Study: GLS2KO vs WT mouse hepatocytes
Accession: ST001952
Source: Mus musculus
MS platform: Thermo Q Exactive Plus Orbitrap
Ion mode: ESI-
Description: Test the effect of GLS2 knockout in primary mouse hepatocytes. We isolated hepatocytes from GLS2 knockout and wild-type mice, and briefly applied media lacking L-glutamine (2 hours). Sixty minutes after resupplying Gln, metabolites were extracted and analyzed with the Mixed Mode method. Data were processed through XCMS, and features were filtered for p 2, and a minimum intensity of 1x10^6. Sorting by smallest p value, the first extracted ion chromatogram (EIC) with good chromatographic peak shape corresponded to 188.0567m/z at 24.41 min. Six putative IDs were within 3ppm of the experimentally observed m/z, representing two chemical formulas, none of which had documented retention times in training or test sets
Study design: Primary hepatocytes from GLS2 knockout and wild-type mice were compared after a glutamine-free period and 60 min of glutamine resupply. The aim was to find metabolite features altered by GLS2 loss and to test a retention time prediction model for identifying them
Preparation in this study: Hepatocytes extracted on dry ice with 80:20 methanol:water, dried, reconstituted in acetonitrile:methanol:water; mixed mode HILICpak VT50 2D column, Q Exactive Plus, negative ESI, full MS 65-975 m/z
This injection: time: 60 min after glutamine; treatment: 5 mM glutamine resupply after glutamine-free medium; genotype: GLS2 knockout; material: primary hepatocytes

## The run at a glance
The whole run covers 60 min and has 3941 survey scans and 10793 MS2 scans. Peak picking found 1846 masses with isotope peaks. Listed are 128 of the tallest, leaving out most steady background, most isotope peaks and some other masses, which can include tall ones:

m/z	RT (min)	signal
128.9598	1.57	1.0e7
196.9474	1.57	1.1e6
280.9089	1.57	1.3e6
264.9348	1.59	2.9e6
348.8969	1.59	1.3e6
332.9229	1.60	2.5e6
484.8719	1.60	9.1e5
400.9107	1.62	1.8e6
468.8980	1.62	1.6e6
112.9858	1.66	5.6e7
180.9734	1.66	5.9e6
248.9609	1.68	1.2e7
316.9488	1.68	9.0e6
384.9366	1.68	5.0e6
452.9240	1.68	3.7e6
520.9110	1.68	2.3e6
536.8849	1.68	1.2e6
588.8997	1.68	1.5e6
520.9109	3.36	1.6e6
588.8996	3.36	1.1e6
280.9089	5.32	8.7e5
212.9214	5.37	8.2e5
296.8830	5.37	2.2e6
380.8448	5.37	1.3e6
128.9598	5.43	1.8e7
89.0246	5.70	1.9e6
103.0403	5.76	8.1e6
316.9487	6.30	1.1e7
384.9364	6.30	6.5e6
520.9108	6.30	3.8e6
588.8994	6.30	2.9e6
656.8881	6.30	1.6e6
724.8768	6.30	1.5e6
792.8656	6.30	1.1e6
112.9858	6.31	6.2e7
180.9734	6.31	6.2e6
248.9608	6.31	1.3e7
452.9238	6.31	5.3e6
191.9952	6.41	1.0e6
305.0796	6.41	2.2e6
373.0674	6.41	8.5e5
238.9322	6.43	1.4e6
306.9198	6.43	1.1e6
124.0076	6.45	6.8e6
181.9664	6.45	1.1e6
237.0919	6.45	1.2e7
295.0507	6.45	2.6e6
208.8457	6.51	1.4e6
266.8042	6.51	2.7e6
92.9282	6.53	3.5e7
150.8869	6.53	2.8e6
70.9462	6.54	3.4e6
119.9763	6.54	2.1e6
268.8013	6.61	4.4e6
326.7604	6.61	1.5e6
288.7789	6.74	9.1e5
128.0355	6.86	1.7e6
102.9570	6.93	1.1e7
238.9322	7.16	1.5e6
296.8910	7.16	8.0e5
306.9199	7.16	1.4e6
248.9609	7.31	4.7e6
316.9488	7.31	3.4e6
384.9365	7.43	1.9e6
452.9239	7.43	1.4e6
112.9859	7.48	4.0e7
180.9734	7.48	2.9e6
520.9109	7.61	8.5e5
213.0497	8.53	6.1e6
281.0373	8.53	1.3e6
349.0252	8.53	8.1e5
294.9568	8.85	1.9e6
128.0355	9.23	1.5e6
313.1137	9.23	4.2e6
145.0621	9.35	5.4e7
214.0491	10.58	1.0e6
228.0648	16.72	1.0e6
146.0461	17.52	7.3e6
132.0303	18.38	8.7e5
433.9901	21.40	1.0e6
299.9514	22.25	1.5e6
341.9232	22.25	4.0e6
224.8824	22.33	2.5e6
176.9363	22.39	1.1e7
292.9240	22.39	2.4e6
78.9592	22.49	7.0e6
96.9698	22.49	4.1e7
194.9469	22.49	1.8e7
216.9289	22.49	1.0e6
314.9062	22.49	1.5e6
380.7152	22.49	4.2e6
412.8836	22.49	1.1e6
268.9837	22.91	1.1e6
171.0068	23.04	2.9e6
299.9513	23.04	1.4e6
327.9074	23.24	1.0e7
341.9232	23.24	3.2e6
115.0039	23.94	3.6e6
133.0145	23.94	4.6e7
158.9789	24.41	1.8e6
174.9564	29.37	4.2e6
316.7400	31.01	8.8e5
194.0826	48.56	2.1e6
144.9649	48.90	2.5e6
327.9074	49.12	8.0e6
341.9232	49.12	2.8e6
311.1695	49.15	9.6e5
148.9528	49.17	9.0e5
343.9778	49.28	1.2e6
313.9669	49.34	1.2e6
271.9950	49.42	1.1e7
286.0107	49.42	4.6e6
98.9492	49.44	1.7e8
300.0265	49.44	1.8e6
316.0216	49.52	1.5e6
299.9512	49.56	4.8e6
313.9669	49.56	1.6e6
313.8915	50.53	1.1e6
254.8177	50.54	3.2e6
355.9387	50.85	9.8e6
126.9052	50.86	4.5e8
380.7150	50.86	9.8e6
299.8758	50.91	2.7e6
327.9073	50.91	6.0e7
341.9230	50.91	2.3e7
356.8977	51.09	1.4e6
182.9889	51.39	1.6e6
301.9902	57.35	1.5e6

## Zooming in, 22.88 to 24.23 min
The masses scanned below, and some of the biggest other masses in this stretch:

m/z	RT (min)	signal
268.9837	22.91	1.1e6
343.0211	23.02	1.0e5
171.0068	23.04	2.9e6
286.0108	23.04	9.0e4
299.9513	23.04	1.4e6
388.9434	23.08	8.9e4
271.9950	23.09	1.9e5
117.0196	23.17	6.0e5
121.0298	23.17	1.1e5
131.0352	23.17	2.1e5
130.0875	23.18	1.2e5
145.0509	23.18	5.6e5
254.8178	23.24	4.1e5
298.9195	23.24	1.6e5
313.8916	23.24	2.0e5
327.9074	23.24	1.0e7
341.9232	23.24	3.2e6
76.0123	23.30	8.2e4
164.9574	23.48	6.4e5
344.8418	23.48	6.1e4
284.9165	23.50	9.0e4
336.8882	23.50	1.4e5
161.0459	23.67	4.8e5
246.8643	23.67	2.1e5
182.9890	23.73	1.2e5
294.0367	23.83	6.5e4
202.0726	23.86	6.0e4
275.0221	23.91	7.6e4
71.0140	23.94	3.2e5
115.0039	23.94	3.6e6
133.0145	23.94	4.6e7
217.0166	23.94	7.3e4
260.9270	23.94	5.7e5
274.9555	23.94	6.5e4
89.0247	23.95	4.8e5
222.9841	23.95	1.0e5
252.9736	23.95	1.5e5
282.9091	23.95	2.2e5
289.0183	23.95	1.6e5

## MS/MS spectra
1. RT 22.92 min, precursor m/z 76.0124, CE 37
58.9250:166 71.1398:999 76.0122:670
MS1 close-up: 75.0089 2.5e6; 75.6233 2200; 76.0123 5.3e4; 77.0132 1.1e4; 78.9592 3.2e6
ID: The ion is C2H3O3-. What was isolated is the M+1 isotope of that ion.

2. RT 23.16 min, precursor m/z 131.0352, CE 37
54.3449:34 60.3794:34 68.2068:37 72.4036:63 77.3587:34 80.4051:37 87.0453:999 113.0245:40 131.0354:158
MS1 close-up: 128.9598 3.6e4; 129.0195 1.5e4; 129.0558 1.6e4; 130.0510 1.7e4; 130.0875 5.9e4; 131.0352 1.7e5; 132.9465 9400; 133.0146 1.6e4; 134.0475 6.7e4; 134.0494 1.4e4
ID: Likely formula C5H8O4 ([M-H]-, ion C5H7O4-).
Peak assignments:
  87.0453 C4H7O2- loss of CO2
  131.0354 C5H7O4- (precursor)
Possible structures for C5H8O4 [M-H]- (probability):
  Methylsuccinic acid, CC(CC(=O)O)C(=O)O (0.33)
  Glutaric acid, O=C(O)CCCC(=O)O (0.16)
  none of these (0.51)

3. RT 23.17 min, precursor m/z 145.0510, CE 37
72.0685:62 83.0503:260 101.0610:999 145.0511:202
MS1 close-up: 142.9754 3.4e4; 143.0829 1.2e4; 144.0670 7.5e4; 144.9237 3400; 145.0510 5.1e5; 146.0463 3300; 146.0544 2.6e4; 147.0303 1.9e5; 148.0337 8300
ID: The ion is C6H9O4-. Likely class: Fatty Acyls.
Peak assignments:
  83.0503 C5H7O- loss of CH2O3
  101.0610 C5H9O2- loss of CO2
  145.0511 C6H9O4- (precursor)

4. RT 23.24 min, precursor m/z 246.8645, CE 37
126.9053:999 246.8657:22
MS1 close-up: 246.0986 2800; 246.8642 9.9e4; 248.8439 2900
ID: Likely inorganic or metal-containing ion.

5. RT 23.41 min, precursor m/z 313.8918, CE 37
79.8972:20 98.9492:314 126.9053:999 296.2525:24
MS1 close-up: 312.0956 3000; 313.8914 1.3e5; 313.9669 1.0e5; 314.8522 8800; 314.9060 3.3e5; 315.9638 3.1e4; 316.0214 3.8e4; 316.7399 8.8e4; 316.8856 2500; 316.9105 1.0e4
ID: Likely inorganic or metal-containing ion.

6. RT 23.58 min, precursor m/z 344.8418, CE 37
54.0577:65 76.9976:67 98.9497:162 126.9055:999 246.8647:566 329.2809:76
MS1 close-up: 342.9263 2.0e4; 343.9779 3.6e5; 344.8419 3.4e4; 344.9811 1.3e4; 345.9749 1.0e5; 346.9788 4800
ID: Likely inorganic or metal-containing ion.

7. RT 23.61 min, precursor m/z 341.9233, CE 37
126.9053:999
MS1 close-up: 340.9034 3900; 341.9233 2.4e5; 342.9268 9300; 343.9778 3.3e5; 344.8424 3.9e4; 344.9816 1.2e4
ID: Likely inorganic or metal-containing ion.

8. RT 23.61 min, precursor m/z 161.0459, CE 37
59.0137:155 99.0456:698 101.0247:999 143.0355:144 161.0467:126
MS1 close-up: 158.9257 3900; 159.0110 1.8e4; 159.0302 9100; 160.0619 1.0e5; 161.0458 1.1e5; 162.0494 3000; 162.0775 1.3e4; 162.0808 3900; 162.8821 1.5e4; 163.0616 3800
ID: The ion is C6H9O5-.
Peak assignments:
  59.0137 C2H3O2-
  99.0456 C5H7O2- loss of CH2O3
  101.0247 C4H5O3- loss of C2H4O2
  143.0355 C6H7O4- loss of H2O
  161.0467 C6H9O5- (precursor)

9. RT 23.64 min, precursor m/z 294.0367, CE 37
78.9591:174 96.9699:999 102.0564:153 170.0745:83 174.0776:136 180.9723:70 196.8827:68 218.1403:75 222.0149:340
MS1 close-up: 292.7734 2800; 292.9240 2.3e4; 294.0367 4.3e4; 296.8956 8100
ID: No formula scored well. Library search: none.

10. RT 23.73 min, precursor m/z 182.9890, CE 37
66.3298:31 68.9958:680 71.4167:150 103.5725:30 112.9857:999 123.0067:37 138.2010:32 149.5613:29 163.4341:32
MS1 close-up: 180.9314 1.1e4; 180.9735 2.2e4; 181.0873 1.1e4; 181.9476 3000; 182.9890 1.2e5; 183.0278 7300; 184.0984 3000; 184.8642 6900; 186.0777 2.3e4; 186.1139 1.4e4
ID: The ion is C3HF6O2-. This scan alone may not settle the call.
Peak assignments:
  68.9958 CF3-
  112.9857 C2F3O2- loss of CHF3

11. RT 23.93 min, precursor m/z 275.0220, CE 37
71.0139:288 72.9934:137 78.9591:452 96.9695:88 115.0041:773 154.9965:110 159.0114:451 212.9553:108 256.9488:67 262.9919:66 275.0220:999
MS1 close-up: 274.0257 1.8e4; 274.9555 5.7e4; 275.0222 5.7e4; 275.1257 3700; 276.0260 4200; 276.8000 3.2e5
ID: No formula scored well. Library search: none. The spectrum may be mixed.

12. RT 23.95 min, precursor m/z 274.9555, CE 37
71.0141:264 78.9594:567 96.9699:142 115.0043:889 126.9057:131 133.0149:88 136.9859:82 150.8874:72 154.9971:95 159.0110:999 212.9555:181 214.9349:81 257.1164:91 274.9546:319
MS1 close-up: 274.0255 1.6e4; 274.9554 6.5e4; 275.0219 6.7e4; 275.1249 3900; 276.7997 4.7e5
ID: No formula scored well. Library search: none. The spectrum may be mixed.

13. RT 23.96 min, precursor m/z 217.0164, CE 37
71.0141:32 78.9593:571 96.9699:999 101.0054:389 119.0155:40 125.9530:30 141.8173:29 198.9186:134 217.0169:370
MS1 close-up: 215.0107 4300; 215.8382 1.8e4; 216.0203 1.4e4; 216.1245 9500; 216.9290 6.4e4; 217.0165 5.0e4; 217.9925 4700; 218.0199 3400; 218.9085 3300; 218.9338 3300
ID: Likely inorganic or metal-containing ion. The spectrum may be mixed.

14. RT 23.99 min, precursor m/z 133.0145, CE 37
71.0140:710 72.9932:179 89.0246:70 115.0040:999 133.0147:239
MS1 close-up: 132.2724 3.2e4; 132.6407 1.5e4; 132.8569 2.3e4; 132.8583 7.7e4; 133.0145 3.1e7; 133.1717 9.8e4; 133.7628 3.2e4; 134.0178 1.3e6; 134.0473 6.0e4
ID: The ion is C4H5O5-.
Peak assignments:
  71.0140 C3H3O2- loss of CH2O3
  72.9932 C2HO3- loss of C2H4O2
  89.0246 C3H5O3- loss of CO2
  115.0040 C4H3O4- loss of H2O
  133.0147 C4H5O5- (precursor)

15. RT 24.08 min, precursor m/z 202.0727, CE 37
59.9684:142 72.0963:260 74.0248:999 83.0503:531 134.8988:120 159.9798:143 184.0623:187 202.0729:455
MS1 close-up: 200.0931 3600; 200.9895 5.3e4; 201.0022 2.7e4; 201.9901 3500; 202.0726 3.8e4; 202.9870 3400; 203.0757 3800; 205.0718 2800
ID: The ion is C8H12NO5-.
Peak assignments:
  74.0248 C2H4NO2-
  83.0503 C5H7O-
  184.0623 C8H10NO4- loss of H2O
  202.0729 C8H12NO5- (precursor)

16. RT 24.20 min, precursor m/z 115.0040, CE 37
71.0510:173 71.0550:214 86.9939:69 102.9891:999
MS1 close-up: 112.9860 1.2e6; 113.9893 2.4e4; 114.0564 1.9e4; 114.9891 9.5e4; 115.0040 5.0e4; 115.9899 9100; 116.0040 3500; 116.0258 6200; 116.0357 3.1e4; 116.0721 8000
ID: This mass peaks at the same time as that of scan 14, whose fragments include this mass, so it may be a piece formed before the scan. Without that clue: The ion is C4H3O4-. Some main peaks are unassigned, so the spectrum may be mixed. The spectrum may be mixed.

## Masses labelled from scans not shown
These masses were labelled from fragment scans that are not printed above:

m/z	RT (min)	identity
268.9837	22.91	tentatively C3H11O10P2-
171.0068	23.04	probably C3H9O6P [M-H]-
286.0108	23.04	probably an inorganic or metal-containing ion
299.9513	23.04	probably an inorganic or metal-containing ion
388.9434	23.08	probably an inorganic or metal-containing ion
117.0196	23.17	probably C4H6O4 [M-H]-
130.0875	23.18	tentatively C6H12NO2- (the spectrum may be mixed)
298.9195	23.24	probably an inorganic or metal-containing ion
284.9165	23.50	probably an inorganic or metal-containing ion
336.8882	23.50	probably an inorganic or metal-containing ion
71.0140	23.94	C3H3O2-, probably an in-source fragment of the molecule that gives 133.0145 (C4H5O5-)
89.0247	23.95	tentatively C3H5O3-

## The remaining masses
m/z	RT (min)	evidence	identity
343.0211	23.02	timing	probably [2M-H]- of the molecule that gives 171.0068 (C3H9O6P)
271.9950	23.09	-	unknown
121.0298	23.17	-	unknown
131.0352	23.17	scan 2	probably C5H8O4 [M-H]-
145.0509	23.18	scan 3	C6H9O4-
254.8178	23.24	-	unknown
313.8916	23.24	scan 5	probably an inorganic or metal-containing ion
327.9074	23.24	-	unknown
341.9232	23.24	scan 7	probably an inorganic or metal-containing ion
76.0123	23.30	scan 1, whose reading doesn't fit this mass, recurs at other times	unknown (perhaps background, or a peak's tail)
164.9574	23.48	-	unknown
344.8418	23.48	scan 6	probably an inorganic or metal-containing ion
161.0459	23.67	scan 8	C6H9O5-
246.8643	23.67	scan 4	probably an inorganic or metal-containing ion
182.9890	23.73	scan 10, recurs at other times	probably C3HF6O2- (perhaps background, or a peak's tail)
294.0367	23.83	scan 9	unknown
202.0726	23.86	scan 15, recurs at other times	C8H12NO5- (perhaps background, or a peak's tail)
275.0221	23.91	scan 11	unknown
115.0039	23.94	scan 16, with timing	C4H3O4-, probably an in-source fragment of the molecule that gives 133.0145 (C4H5O5-)
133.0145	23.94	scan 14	C4H5O5-
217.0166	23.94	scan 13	probably an inorganic or metal-containing ion
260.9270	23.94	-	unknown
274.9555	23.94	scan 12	unknown
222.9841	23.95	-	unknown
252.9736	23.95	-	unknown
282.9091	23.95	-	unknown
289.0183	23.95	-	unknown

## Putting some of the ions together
- At 23.04 min, 2 masses probably come from one molecule, C3H9O6P: 171.0068 [M-H]- and 343.0211 [2M-H]-.